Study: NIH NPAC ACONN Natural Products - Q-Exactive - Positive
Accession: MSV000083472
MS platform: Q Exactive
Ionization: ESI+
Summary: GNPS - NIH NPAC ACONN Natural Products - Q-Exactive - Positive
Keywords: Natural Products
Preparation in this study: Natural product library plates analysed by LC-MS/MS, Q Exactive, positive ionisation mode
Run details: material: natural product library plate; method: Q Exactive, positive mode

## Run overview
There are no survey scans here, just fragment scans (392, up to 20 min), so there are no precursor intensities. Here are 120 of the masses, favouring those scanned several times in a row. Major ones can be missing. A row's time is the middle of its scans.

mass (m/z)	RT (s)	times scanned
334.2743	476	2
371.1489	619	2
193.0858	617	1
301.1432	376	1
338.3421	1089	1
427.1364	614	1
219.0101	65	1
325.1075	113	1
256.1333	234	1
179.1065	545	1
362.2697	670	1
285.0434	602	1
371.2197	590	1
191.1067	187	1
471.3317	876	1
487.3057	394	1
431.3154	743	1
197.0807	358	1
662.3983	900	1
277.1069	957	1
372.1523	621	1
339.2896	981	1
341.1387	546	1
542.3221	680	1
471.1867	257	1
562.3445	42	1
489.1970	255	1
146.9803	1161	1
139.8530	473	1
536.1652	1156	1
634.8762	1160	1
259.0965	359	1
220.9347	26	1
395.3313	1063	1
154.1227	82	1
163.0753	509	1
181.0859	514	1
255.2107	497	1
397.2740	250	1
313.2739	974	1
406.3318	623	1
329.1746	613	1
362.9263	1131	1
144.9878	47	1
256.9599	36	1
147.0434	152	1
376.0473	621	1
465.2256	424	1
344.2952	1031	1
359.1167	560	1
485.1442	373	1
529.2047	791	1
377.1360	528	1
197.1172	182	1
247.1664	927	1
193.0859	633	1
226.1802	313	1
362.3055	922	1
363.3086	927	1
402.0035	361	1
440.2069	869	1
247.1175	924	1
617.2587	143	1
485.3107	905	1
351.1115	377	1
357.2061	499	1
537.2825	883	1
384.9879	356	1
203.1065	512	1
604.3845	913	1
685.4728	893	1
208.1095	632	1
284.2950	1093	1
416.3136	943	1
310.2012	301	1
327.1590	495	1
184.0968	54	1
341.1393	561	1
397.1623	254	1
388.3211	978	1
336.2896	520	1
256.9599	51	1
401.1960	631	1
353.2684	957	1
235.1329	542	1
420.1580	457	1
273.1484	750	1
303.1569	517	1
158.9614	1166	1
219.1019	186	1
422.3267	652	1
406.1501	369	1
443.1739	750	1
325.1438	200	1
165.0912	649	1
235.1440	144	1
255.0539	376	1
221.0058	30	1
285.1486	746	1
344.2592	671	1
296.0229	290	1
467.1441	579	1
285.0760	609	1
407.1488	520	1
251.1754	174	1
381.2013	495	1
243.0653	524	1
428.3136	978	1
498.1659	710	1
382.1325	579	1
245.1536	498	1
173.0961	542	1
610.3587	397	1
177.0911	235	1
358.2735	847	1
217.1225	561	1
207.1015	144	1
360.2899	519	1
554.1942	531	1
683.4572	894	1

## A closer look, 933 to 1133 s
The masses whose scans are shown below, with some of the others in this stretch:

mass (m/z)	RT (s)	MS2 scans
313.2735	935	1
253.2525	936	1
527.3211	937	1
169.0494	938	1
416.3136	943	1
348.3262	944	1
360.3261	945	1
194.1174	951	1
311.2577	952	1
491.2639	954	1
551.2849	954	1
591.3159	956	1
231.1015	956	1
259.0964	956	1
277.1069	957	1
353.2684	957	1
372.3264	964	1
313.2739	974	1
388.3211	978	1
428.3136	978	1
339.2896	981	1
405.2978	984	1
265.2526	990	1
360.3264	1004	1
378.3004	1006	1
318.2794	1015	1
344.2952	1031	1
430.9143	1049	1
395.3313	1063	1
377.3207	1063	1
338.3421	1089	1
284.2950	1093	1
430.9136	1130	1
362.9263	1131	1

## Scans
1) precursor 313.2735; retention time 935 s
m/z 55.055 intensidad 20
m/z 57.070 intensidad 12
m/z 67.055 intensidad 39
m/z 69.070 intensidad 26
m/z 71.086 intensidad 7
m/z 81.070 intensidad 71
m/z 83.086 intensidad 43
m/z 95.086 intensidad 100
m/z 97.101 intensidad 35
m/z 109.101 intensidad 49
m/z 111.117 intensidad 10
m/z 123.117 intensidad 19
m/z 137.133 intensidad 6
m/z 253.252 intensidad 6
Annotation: Likely formula C19H36O3 ([M+H]+, ion C19H37O3+).

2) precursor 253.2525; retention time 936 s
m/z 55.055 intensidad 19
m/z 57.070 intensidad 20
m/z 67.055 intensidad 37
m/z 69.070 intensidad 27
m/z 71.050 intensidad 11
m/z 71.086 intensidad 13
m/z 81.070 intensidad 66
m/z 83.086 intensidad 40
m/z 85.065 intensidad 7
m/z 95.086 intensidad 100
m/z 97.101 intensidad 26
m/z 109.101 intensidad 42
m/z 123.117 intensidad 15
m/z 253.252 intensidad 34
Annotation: Ion formula C17H33O+; adduct and structure open.

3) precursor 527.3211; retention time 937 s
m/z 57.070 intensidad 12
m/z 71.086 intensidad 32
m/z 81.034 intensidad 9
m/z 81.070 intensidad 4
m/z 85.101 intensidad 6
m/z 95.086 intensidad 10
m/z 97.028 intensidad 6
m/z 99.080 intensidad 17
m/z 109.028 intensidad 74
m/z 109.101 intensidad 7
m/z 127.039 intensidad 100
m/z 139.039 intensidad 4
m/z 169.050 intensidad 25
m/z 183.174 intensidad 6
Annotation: Ion formula probably C28H47O9+.

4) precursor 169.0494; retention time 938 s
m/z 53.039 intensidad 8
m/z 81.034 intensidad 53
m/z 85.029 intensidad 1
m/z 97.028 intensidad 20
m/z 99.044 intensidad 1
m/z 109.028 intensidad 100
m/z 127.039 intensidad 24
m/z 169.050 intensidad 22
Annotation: Ion formula C8H9O4+; adduct and structure open.

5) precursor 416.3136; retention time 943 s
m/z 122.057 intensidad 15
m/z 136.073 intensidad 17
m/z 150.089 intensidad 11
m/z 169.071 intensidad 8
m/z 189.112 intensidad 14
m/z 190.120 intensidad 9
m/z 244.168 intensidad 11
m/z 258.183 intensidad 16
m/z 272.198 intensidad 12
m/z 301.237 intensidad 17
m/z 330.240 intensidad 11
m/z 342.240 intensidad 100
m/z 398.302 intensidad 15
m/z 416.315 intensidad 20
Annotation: Ion formula C24H43NNaO3+; adduct and structure open. This ion alone may not settle the call.

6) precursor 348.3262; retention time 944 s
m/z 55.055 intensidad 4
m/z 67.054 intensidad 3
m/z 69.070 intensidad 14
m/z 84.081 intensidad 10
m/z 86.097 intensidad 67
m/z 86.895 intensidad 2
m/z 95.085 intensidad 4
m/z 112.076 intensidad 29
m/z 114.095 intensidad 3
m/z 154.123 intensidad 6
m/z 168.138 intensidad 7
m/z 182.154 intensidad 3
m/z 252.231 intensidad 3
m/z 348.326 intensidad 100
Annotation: Ion formula C23H42NO+; adduct and structure open.

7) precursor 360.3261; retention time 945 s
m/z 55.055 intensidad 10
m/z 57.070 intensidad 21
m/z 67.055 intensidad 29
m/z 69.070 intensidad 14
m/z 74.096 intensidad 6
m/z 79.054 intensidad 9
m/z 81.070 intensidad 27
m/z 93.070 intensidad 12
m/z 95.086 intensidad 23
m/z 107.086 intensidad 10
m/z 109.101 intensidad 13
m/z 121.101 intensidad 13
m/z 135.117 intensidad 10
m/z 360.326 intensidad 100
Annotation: Likely formula C24H41NO ([M+H]+, ion C24H42NO+).

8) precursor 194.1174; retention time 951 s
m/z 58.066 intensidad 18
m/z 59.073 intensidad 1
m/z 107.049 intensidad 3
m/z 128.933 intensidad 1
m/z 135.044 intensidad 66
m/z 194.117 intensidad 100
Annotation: Mass differences fit C3H9N to 135.044. [M]+ of C11H16NO2; best candidate, uncertain: (4-carboxyphenyl)methyl-trimethylazanium, C[N+](C)(C)Cc1ccc(C(=O)O)cc1.
Candidates for C11H16NO2 [M]+, with the chance of each: (4-carboxyphenyl)methyl-trimethylazanium, C[N+](C)(C)Cc1ccc(C(=O)O)cc1: 58%; (3-carboxyphenyl)methyl-trimethylazanium, C[N+](C)(C)Cc1cccc(C(=O)O)c1: 6%; other: 36%

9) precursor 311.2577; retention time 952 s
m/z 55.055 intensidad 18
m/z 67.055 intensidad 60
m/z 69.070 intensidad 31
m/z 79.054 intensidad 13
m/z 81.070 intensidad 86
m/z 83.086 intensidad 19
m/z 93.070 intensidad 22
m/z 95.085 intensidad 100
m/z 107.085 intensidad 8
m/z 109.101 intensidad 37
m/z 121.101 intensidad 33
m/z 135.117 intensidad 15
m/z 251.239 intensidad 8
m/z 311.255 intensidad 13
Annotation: Ion formula C19H35O3+; adduct and structure open.

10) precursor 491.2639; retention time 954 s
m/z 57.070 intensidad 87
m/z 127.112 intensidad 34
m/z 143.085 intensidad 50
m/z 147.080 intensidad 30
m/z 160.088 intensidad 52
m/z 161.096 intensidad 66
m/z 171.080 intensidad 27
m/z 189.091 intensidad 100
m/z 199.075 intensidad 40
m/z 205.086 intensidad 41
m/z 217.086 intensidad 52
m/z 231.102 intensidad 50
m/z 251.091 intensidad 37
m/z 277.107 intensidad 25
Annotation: Ion formula probably C27H39O8+. The call may need more than this one scan.

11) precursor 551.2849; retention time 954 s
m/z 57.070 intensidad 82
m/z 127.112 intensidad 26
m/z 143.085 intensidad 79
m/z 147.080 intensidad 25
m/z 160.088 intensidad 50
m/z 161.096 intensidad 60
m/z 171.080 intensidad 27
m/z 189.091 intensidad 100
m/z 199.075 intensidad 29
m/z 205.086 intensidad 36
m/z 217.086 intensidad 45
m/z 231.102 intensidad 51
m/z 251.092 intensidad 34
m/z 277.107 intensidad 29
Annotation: Likely formula C29H42O10 ([M+H]+, ion C29H43O10+).
Candidates for C29H44O11 [M+H-H2O]+, with the chance of each: CCCCCCCC(=O)OC1C(O)C(C)=C2C1C(C)(OC(C)=O)CC(OC(=O)CCC)C1(O)C2OC(=O)C1(C)O: 11%; other: 89%

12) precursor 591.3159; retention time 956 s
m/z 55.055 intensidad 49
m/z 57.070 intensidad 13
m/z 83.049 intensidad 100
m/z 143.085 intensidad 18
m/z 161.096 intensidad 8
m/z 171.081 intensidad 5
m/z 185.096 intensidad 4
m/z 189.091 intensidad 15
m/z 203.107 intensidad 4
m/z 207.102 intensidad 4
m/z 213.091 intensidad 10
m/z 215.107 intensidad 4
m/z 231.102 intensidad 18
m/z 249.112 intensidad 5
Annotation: Ion formula C32H47O10+; adduct and structure open.

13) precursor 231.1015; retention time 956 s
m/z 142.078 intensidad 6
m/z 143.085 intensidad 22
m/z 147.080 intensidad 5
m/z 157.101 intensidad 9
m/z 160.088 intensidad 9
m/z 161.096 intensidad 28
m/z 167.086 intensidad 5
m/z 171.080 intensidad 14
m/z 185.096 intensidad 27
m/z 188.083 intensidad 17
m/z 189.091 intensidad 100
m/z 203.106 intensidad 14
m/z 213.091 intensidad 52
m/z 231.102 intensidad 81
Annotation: Ion formula C14H15O3+; adduct and structure open.

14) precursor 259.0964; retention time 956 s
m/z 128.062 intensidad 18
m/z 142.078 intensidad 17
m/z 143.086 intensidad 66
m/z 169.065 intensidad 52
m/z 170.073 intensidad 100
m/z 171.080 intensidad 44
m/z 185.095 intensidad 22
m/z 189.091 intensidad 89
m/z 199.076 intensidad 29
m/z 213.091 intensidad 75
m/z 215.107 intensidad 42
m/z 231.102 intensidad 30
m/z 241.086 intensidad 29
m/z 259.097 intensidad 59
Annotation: Ion formula C15H15O4+; adduct and structure open.

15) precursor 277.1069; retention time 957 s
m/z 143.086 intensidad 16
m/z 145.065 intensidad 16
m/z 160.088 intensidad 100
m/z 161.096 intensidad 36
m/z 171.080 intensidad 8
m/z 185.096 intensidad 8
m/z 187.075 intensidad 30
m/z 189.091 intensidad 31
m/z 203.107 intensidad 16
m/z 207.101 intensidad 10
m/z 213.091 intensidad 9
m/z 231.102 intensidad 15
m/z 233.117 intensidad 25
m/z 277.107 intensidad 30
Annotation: Ion formula C15H17O5+; adduct and structure open.

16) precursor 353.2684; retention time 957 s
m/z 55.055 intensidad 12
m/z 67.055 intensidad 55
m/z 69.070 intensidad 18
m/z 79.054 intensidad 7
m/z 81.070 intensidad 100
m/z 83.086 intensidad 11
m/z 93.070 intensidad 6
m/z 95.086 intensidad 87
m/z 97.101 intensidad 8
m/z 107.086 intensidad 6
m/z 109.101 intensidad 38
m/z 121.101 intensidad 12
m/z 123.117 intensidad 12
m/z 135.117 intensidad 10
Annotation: Ion formula C21H37O4+; adduct and structure open.

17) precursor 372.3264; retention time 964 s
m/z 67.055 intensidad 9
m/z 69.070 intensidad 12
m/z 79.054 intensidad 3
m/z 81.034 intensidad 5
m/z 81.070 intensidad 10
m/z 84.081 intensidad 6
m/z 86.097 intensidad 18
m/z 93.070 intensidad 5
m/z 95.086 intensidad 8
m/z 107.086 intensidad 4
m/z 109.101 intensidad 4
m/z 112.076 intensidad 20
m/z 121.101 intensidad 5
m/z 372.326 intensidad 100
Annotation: Tentatively the lipid FA 20:4 amide of piperidine (C25H41NO, [M+H]+).

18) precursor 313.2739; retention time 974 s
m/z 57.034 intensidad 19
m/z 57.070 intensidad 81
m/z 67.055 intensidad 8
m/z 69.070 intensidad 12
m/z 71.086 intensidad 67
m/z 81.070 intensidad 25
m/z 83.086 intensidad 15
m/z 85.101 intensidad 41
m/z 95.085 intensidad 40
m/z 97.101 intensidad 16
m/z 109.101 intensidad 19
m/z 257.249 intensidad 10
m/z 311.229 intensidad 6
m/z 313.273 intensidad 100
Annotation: Probably MG 16:0, C19H38O4, as [M+H-H2O]+.

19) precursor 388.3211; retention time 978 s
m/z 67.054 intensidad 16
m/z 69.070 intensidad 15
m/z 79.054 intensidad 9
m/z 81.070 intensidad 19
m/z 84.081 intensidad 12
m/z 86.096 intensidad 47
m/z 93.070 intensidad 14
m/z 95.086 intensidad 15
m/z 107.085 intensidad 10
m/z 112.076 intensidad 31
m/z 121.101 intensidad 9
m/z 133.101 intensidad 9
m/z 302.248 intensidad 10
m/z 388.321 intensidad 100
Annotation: Ion formula C25H42NO2+; adduct and structure open.

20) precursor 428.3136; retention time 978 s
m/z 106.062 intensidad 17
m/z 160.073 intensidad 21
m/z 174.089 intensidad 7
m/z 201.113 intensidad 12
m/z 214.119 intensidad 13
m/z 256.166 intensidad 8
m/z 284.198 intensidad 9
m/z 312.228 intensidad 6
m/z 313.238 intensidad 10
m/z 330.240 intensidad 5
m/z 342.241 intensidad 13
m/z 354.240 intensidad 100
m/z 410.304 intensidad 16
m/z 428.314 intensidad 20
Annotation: Mass differences fit H2O to 410.304. Formula candidates: C20H47NO6P+, score 0.30.

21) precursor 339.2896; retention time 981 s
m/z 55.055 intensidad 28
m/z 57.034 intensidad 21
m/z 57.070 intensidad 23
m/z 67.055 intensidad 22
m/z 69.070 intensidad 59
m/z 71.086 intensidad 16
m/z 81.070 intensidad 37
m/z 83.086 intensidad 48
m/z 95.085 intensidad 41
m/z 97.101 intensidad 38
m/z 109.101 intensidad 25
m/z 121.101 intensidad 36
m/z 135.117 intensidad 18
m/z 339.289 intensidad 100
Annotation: Likely formula C21H40O4 ([M+H-H2O]+, ion C21H39O3+).

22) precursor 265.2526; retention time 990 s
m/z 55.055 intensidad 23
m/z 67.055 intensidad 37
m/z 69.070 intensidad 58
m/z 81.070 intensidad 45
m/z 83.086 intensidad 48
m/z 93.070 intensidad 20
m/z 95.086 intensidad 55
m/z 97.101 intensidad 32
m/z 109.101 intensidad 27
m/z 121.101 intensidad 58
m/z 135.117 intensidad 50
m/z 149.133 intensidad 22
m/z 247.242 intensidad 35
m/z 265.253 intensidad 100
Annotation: Ion formula C18H33O+; adduct and structure open. Class: Fatty Acyls.

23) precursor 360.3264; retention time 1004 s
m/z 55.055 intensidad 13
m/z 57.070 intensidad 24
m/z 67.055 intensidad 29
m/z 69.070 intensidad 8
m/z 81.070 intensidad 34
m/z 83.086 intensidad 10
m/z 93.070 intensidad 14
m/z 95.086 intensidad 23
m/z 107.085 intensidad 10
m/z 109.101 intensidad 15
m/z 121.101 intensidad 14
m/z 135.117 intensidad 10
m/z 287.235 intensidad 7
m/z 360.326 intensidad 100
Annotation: Likely formula C24H41NO ([M+H]+, ion C24H42NO+).

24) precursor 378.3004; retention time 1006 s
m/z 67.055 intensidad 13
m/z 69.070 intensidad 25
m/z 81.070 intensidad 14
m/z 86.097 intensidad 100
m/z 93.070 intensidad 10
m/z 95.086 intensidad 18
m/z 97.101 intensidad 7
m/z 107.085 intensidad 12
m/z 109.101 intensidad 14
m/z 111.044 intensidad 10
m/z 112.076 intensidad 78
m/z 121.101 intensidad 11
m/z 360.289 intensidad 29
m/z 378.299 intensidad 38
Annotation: Ion formula C23H40NO3+; adduct and structure open.

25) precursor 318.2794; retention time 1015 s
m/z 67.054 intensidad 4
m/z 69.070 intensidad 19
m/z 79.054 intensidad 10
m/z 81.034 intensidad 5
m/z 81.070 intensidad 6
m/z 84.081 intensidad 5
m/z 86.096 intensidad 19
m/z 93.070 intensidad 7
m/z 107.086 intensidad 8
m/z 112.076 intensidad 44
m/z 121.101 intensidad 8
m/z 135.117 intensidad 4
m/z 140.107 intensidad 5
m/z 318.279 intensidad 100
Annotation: Ion formula C21H36NO+; adduct and structure open.

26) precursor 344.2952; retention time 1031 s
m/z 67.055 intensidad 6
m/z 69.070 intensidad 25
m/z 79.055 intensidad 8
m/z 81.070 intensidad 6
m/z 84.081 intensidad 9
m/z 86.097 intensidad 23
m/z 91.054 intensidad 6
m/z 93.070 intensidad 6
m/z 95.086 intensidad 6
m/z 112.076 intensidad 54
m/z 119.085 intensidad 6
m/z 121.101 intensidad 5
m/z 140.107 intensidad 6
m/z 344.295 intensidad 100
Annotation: Probably FA 18:4 amide of piperidine, C23H37NO, as [M+H]+.

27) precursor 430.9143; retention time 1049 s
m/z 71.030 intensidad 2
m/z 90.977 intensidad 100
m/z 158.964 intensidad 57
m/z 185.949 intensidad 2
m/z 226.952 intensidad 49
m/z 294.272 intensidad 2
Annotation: Reads as salt cluster ion.

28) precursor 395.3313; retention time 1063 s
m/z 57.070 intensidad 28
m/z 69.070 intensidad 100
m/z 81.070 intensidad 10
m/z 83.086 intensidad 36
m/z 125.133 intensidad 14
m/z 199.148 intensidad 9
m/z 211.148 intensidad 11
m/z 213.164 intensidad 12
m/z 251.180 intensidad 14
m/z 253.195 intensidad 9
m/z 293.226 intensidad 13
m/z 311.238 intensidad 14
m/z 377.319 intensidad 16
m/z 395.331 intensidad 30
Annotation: Likely formula C28H42O ([M+H]+, ion C28H43O+).
Candidates, with the chance of each: CC(C)C(C)C=CC(C)C1CC=C2C3=C(CCC21C)C1(C)CCC(O)CC1=CC3 as [M+H]+: 34%; Cerevisterol, CC(C)C(C)C=CC(C)C1CCC2C3=CC(O)C4(O)CC(O)CCC4(C)C3CCC21C as [M+H-2H2O]+: 14%; other: 52%

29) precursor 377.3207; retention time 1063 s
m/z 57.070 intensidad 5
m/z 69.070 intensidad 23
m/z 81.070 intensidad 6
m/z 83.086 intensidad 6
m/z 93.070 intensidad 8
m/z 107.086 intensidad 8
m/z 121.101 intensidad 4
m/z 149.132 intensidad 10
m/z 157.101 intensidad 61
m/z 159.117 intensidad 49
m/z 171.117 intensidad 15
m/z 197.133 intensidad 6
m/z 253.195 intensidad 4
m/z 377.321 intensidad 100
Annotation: Appears at about the same time as scan 28, and the two masses fit one molecule, C28H42O, as [M+H]+ there and [M+H-H2O]+ here. That would make the ion C28H41+.

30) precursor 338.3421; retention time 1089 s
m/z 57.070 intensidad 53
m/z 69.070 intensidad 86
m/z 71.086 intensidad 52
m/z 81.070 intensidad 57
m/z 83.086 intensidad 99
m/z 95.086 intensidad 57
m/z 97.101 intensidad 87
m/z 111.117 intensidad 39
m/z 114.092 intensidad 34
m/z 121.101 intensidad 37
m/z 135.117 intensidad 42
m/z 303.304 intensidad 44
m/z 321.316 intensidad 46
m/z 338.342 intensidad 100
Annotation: Mass differences fit NH3 to 321.316, H2O + NH3 to 303.304. Likely formula C22H43NO ([M+H]+, ion C22H44NO+).

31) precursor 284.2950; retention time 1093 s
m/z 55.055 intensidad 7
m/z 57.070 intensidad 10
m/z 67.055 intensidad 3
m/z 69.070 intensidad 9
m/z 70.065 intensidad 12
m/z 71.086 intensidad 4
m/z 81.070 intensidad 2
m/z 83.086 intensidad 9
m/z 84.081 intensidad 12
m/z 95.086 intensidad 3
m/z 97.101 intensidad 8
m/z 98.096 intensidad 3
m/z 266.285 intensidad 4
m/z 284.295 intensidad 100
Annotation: Ion formula C18H38NO+; adduct and structure open.

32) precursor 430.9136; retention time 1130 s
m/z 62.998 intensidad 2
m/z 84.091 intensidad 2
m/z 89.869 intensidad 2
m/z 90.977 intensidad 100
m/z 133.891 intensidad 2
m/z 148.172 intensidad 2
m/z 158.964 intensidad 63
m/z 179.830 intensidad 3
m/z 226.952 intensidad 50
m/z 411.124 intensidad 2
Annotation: Reads as salt cluster ion.

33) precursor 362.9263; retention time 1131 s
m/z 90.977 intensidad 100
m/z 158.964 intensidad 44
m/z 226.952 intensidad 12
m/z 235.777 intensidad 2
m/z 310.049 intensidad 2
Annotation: Reads as salt cluster ion.

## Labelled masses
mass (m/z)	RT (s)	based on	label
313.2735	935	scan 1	probably C19H36O3 [M+H]+
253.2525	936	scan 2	C17H33O+
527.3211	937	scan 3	tentatively C28H47O9+
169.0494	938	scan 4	C8H9O4+
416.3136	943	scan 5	probably C24H43NNaO3+
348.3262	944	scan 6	C23H42NO+
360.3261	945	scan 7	probably C24H41NO [M+H]+
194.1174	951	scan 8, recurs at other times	tentatively (4-carboxyphenyl)methyl-trimethylazanium, C11H16NO2 [M]+, usually a lab contaminant (perhaps background, or a peak's tail)
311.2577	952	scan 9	C19H35O3+
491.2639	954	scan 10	tentatively C27H39O8+
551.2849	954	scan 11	probably C29H42O10 [M+H]+
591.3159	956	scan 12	C32H47O10+
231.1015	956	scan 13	C14H15O3+
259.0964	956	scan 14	C15H15O4+
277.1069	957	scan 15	C15H17O5+
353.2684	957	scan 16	C21H37O4+
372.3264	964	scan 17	tentatively FA 20:4 amide of piperidine, C25H41NO [M+H]+
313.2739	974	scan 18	likely MG 16:0, C19H38O4 [M+H-H2O]+
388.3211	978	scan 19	C25H42NO2+
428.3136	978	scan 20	unlabelled
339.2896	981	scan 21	probably C21H40O4 [M+H-H2O]+
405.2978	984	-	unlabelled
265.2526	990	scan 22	C18H33O+
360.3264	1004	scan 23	probably C24H41NO [M+H]+
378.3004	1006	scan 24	C23H40NO3+
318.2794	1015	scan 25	C21H36NO+
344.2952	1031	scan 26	likely FA 18:4 amide of piperidine, C23H37NO [M+H]+
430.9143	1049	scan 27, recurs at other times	probably a salt cluster ion (perhaps background, or a peak's tail)
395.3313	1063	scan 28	probably C28H42O [M+H]+
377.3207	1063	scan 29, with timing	probably [M+H-H2O]+ of the molecule that gives 395.3313 (C28H42O)
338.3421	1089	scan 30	probably C22H43NO [M+H]+
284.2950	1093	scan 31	C18H38NO+
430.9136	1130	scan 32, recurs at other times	probably a salt cluster ion (perhaps background, or a peak's tail)
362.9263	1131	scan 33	probably a salt cluster ion

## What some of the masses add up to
- At 1063 s, 2 masses probably come from one molecule, C28H42O: 395.3313 [M+H]+ and 377.3207 [M+H-H2O]+.